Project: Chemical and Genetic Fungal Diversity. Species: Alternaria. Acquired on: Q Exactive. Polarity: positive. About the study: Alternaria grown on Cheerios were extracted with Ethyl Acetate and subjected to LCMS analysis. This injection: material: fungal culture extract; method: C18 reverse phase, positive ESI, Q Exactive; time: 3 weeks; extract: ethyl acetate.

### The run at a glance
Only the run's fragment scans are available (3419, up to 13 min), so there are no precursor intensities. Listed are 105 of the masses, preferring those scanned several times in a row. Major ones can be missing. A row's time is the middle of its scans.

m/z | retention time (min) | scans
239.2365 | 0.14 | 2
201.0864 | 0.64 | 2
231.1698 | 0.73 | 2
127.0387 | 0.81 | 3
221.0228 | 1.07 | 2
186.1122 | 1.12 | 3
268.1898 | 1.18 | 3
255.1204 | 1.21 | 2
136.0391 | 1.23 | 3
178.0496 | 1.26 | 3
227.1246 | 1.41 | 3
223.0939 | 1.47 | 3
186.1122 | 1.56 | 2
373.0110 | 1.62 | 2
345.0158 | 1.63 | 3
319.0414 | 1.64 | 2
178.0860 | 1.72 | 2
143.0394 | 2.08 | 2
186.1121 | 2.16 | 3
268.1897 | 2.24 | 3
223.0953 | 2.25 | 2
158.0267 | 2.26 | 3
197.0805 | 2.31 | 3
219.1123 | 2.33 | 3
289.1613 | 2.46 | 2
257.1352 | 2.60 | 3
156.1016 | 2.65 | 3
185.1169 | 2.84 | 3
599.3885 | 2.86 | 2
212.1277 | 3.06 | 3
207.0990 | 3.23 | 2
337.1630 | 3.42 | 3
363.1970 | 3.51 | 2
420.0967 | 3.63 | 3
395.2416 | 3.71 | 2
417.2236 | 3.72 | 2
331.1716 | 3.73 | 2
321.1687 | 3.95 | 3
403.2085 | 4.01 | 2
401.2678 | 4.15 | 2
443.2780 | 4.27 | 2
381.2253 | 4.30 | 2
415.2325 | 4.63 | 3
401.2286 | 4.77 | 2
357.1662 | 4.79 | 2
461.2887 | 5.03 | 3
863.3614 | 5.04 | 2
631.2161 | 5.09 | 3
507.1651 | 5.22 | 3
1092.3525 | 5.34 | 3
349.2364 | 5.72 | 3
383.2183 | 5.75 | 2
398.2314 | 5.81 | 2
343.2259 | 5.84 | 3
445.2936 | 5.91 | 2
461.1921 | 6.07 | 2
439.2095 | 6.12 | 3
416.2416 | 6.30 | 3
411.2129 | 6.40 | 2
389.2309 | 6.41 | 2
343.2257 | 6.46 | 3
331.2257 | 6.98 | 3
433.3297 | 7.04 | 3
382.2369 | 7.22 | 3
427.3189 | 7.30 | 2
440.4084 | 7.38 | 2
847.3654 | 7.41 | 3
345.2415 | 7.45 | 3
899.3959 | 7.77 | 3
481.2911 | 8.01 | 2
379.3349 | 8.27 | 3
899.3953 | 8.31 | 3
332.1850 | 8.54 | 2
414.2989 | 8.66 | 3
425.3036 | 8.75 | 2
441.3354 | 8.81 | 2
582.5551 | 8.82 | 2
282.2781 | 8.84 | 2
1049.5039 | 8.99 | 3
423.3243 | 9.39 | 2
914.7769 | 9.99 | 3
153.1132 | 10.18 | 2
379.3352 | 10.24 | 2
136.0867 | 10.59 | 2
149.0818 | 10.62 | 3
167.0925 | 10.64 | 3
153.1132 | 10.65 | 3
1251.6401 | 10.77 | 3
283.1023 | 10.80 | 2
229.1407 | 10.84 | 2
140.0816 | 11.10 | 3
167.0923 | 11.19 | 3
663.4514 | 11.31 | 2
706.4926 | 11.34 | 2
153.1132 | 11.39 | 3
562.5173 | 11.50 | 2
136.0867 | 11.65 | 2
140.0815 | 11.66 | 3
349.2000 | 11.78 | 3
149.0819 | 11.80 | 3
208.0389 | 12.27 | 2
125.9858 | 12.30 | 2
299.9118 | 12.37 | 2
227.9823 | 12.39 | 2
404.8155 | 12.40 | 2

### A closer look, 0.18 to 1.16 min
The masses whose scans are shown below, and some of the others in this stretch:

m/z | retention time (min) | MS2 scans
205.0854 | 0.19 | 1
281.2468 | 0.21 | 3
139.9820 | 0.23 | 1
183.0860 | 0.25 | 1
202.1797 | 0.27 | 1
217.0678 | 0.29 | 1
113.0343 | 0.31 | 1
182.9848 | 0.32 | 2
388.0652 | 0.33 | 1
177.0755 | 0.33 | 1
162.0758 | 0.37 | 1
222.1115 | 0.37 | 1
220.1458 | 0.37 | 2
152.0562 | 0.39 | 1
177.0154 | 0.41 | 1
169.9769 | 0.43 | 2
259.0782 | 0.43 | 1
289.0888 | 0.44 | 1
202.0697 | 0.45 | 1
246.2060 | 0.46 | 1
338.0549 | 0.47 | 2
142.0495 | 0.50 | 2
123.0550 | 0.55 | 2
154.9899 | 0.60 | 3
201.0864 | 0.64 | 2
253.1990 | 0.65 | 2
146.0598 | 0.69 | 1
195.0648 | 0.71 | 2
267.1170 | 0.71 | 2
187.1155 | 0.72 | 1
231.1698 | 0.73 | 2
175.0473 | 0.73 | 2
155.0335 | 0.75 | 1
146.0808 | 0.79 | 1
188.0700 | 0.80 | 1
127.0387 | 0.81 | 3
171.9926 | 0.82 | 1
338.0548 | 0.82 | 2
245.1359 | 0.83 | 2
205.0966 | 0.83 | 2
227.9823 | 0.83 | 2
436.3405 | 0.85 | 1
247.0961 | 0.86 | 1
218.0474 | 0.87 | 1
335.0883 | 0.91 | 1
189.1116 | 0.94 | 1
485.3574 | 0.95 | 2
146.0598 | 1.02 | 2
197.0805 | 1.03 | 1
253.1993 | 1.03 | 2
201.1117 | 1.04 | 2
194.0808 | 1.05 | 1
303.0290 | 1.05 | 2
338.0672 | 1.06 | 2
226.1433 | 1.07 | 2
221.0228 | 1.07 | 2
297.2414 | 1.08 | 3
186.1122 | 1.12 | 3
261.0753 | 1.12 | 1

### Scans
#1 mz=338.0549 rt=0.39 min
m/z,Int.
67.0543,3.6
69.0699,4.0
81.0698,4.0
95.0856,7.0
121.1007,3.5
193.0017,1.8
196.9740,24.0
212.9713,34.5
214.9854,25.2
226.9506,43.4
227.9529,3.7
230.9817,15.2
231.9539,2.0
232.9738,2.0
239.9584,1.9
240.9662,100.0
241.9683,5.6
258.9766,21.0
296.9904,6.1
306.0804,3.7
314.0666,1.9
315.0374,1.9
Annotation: Likely inorganic or metal-containing ion.

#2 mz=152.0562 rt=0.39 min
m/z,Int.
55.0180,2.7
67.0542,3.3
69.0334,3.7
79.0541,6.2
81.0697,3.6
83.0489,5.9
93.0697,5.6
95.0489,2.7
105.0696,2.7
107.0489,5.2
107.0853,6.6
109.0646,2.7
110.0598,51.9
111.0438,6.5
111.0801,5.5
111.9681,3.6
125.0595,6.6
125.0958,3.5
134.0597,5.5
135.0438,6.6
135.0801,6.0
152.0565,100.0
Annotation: Tentative composition C5H6N5O+.

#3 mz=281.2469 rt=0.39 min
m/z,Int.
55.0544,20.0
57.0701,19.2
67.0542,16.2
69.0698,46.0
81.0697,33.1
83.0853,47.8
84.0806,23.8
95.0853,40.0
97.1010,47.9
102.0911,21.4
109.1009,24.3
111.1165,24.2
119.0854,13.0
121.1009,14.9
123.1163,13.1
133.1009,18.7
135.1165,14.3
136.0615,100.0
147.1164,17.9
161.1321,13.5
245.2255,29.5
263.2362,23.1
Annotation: Neutral losses: H2O to 263.2362, 2 H2O to 245.2255. By mass alone: 135.1165 C10H15+, 123.1163 C9H15+, 121.1009 C9H13+, 111.1165 C8H15+, 109.1009 C8H13+, 97.1010 C7H13+, 95.0853 C7H11+, 83.0853 C6H11+, 81.0697 C6H9+, 69.0698 C5H9+, 67.0542 C5H7+, 57.0701 C4H9+, 55.0544 C4H7+.

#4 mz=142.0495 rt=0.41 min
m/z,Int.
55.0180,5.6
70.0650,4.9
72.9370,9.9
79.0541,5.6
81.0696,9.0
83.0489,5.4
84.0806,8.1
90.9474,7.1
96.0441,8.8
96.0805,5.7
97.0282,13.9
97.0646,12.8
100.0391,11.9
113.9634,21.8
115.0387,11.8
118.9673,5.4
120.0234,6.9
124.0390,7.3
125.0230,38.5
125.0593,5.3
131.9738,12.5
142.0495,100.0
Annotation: Ion formula C6H8NO3+; adduct and structure open. This scan alone may not settle the call.

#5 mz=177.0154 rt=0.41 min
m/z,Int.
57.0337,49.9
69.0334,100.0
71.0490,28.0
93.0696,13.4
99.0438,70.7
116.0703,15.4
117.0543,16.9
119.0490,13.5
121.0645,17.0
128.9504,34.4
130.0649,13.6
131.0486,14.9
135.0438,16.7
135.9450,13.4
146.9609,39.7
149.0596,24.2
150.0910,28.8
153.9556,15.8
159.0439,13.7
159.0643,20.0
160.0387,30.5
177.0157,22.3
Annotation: Ion formula C7H6NaO4+; adduct and structure open. Another ion of the same compound would help confirm this. Some main peaks are unassigned, so the spectrum may be mixed.

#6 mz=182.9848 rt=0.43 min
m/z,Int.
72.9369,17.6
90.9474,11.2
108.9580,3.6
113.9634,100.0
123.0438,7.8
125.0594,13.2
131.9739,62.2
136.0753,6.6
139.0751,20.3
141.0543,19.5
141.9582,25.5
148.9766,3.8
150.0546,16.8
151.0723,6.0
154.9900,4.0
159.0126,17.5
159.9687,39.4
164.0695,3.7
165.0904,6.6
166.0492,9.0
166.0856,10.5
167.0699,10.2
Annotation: Reads as iron adduct ion (FeC5H7N2O2+). This scan alone may not settle the call.

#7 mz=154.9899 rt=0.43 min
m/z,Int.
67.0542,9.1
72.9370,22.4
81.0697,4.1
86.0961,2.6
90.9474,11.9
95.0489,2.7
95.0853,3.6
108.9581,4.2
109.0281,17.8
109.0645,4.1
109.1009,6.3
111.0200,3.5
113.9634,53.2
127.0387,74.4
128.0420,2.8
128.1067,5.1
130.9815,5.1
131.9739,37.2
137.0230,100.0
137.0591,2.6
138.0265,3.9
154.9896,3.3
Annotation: Reads as iron adduct ion (FeC4H7N2O+).

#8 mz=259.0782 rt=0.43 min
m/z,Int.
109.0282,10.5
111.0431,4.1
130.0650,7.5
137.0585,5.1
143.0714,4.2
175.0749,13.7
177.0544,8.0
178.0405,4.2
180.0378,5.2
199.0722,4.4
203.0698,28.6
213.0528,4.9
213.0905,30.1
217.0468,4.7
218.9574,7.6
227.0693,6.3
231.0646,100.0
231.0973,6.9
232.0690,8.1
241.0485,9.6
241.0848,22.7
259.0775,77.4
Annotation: Tentative composition C9H16NaO7+. Another ion of the same compound would help confirm this.

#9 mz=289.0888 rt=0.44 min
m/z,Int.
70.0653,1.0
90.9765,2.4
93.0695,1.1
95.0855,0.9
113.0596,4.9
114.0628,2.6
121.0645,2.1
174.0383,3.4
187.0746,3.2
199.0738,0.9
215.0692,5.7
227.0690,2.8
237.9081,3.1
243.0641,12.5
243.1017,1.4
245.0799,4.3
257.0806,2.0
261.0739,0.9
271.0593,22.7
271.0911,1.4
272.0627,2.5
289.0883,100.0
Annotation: By mass alone: 121.0645 C8H9O+, 113.0596 C6H9O2+.

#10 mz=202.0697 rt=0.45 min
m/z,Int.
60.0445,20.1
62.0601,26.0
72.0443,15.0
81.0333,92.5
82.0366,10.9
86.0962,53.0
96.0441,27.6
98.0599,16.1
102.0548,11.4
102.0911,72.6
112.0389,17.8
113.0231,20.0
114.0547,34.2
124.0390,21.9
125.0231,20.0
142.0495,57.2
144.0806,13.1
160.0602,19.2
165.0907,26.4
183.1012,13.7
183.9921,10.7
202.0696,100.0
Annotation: Tentative composition C8H12NO5+.
Peak formulas, by exact mass:
60.0445 C2H6NO+
62.0601 C2H8NO+
72.0443 C3H6NO+
81.0333 C5H5O+
86.0962 C5H12N+
96.0441 C5H6NO+
98.0599 C5H8NO+
102.0548 C4H8NO2+
102.0911 C5H12NO+ (C3O4 lost)
112.0389 C5H6NO2+ (C3H6O3 lost)
113.0231 C5H5O3+ (C3H7NO2 lost)
114.0547 C5H8NO2+ (C3H4O3 lost)
124.0390 C6H6NO2+ (C2H6O3 lost)
125.0231 C6H5O3+ (C2H7NO2 lost)
142.0495 C6H8NO3+ (C2H4O2 lost)
160.0602 C6H10NO4+ (C2H2O lost)
202.0696 C8H12NO5+ precursor
Possible structures for C8H13NO6 [M+H-H2O]+ (probability):
CC(=O)NC1C(=O)OC(CO)C(O)C1O 0.17
not listed 0.83

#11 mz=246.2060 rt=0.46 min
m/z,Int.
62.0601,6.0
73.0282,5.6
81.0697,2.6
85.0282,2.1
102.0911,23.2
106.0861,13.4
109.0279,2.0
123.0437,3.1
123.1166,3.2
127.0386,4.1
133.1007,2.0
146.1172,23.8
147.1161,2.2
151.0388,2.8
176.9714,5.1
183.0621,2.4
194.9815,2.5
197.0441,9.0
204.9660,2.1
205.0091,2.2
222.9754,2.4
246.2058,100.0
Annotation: Tentative composition C13H28NO3+.
Peak formulas, by exact mass:
62.0601 C2H8NO+
73.0282 C3H5O2+
81.0697 C6H9+
85.0282 C4H5O2+
102.0911 C5H12NO+
106.0861 C4H12NO2+
123.1166 C9H15+
133.1007 C10H13+
146.1172 C7H16NO2+
147.1161 C11H15+
246.2058 C13H28NO3+ precursor

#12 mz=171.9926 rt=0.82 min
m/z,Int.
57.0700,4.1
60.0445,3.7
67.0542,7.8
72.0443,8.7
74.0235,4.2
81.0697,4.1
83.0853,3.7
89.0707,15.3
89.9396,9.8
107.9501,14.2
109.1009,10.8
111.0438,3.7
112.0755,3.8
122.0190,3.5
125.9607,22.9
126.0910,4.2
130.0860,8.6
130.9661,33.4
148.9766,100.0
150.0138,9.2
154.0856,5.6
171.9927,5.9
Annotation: Likely inorganic or metal-containing ion.

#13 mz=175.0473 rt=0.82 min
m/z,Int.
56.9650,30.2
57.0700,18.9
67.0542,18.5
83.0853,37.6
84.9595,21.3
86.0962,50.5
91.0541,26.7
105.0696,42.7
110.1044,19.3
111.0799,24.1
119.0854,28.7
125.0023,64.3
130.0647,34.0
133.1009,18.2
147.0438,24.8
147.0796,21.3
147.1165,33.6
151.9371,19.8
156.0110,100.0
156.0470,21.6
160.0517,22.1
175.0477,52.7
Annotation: By mass alone: 67.0542 C5H7+.

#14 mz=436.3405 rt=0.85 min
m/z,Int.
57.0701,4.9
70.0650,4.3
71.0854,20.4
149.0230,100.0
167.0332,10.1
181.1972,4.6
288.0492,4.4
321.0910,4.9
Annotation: Ion C26H46NO4+, likely [M+NH4]+ of C26H42O4; structure open.
Peak formulas, by exact mass:
57.0701 C4H9+
71.0854 C5H11+
149.0230 C8H5O3+
167.0332 C8H7O4+
Possible structures for C26H42O4 [M+NH4]+ (probability):
Dinonyl phthalate, CCCCCCCCCOC(=O)c1ccccc1C(=O)OCCCCCCCCC 0.11
Octyl decyl phthalate, CCCCCCCCCCOC(=O)c1ccccc1C(=O)OCCCCCCCC 0.05
1-O-heptyl 2-O-undecyl benzene-1,2-dicarboxylate, CCCCCCCCCCCOC(=O)c1ccccc1C(=O)OCCCCCCC 0.04
bis(2-ethylheptyl) benzene-1,2-dicarboxylate, CCCCCC(CC)COC(=O)c1ccccc1C(=O)OCC(CC)CCCCC 0.03
not listed 0.77

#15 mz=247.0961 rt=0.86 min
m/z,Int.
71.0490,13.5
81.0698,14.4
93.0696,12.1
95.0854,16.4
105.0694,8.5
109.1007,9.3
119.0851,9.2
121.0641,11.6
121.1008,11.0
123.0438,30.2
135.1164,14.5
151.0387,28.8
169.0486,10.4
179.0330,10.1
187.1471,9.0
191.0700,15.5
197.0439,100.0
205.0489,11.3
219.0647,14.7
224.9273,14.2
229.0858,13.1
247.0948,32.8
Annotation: Neutral losses: H2O to 229.0858, C2H4 to 219.0647, C3H6 to 205.0489, C6H6 to 169.0486. By mass alone: 123.0438 C7H7O2+, 121.1008 C9H13+, 121.0641 C8H9O+, 119.0851 C9H11+, 109.1007 C8H13+, 105.0694 C8H9+, 95.0854 C7H11+, 93.0696 C7H9+, 81.0698 C6H9+, 71.0490 C4H7O+.

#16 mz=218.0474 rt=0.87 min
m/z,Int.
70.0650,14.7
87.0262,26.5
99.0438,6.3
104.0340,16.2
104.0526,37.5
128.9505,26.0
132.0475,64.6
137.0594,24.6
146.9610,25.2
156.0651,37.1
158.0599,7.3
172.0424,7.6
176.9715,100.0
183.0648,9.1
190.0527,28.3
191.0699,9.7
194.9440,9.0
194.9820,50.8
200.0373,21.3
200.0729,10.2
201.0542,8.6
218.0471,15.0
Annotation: Tentative composition C8H12NO4S+.
Peak formulas, by exact mass:
70.0650 C4H8N+
87.0262 C4H7S+
99.0438 C5H7O2+
104.0340 C3H6NO3+
104.0526 C4H10NS+
132.0475 C5H10NOS+ (C3H2O3 lost)
137.0594 C8H9O2+ (H3NO2S lost)
146.9610 C3HNO4S+•
156.0651 C7H10NO3+ (CH2OS lost)
172.0424 C7H10NO2S+ (CH2O2 lost)
190.0527 C7H12NO3S+ (CO lost)
200.0373 C8H10NO3S+ (H2O lost)
218.0471 C8H12NO4S+ precursor

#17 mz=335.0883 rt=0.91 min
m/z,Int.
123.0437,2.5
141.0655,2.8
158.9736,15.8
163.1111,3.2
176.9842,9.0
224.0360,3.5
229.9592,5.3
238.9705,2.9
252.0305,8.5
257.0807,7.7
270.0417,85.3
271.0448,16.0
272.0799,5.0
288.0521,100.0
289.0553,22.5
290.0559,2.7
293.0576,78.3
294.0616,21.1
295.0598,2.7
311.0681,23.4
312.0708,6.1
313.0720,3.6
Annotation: Reads as calcium adduct ion (CaC11H21NO8+).

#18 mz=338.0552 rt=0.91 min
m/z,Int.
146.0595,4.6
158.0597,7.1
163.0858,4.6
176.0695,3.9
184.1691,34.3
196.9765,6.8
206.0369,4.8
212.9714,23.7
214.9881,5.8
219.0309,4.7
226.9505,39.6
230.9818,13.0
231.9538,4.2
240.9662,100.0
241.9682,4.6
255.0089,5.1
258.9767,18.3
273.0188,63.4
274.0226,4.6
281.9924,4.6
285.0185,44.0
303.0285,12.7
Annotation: Likely inorganic or metal-containing ion. This scan alone may not settle the call.

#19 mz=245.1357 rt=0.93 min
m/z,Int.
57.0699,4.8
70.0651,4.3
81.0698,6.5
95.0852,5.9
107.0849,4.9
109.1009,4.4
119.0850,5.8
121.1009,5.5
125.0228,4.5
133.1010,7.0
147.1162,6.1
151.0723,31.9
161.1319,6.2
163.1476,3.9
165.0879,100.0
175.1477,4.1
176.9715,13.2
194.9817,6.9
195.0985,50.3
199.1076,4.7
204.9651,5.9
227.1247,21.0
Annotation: Tentative composition C8H17N6O3+. This scan alone may not settle the call.
Peak formulas, by exact mass:
57.0699 C4H9+
70.0651 C4H8N+
165.0879 C6H9N6+
195.0985 C7H11N6O+
227.1247 C8H15N6O2+ (H2O lost)
Possible structures for C8H16N6O3 [M+H]+ (probability):
COCNc1nc(NCO)nc(NCOC)n1 0.21
COCN(COC)c1nc(N)nc(NCO)n1 0.10
not listed 0.69

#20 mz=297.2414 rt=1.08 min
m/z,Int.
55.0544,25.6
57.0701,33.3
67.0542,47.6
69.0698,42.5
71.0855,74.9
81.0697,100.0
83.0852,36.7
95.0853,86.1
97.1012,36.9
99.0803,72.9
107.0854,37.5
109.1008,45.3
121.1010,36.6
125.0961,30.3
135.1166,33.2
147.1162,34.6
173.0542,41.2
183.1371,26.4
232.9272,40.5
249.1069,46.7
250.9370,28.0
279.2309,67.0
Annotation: Neutral losses: H2O to 279.2309. By mass alone: 135.1166 C10H15+, 125.0961 C8H13O+, 121.1010 C9H13+, 109.1008 C8H13+, 107.0854 C8H11+, 99.0803 C6H11O+, 97.1012 C7H13+, 95.0853 C7H11+, 83.0852 C6H11+, 81.0697 C6H9+, 71.0855 C5H11+, 69.0698 C5H9+, 67.0542 C5H7+, 57.0701 C4H9+, 55.0544 C4H7+.

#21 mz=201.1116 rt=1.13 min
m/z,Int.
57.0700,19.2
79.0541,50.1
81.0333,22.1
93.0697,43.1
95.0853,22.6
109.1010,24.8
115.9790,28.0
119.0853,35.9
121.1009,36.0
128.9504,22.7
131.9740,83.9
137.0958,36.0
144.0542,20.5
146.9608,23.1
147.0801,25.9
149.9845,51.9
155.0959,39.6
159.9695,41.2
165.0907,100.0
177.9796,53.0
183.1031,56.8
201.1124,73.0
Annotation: Ion formula C10H17O4+; adduct and structure open. This scan alone may not settle the call.

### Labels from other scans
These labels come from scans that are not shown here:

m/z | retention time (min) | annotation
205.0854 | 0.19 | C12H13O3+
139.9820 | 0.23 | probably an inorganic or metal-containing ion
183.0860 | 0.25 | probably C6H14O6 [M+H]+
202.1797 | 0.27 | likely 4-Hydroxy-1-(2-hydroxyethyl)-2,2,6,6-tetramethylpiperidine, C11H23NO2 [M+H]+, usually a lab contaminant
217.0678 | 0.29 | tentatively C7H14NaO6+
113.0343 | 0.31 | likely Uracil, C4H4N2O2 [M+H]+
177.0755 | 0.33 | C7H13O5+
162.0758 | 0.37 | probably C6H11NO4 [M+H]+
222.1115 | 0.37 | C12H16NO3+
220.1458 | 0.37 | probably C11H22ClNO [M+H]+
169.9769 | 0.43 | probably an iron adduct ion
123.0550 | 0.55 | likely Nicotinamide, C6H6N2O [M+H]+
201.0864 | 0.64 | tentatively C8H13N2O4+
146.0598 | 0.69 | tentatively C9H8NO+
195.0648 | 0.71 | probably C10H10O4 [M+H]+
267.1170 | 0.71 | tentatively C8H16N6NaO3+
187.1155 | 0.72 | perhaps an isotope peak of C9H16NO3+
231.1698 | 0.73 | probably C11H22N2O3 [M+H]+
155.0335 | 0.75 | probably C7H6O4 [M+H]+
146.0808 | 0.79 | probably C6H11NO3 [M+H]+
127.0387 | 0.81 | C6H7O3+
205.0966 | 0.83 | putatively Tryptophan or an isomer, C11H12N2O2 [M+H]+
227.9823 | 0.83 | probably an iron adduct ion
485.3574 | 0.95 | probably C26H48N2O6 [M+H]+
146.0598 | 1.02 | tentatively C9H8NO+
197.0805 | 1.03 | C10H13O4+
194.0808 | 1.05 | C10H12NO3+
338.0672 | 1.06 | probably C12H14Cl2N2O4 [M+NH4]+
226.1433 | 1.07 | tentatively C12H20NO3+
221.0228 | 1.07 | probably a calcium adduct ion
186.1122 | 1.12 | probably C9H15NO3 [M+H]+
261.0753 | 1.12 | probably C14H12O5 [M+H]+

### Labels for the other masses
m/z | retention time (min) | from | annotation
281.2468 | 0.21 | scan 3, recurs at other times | not assigned (perhaps background, or a peak's tail)
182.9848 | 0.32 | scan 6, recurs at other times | probably an iron adduct ion (perhaps background, or a peak's tail)
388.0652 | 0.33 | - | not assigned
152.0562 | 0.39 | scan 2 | tentatively C5H6N5O+
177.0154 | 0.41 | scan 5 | probably C7H6NaO4+ (the spectrum may be mixed)
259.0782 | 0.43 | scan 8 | tentatively C9H16NaO7+
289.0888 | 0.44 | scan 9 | not assigned
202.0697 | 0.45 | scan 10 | tentatively C8H12NO5+
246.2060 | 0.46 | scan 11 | tentatively C13H28NO3+
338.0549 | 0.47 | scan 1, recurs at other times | probably an inorganic or metal-containing ion (perhaps background, or a peak's tail)
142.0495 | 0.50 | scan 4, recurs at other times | probably C6H8NO3+ (perhaps background, or a peak's tail)
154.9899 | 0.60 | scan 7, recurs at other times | probably an iron adduct ion (perhaps background, or a peak's tail)
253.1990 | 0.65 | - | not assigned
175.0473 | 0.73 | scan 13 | not assigned
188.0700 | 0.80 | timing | probably [M+H-NH3]+ of the molecule that gives 205.0966 (putatively Tryptophan or an isomer)
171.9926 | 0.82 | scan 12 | probably an inorganic or metal-containing ion
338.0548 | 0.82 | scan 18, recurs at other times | probably an inorganic or metal-containing ion (perhaps background, or a peak's tail)
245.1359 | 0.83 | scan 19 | tentatively C8H17N6O3+
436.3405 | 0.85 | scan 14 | probably C26H42O4 [M+NH4]+
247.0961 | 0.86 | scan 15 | not assigned
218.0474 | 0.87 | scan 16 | tentatively C8H12NO4S+
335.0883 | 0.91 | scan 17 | probably a calcium adduct ion
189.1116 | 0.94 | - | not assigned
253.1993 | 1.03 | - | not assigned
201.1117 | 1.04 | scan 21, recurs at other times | probably C10H17O4+ (perhaps background, or a peak's tail)
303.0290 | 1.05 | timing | probably [M+H-H2O]+ of the molecule that gives 338.0672 (C12H14Cl2N2O4)
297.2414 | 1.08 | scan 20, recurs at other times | not assigned (perhaps background, or a peak's tail)

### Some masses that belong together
- At 0.83 min, 2 masses probably come from one molecule, putatively Tryptophan or an isomer (C11H12N2O2): 205.0966 [M+H]+ and 188.0700 [M+H-NH3]+.
- At 1.06 min, 2 masses probably come from one molecule, C12H14Cl2N2O4: 338.0672 [M+NH4]+ and 303.0290 [M+H-H2O]+.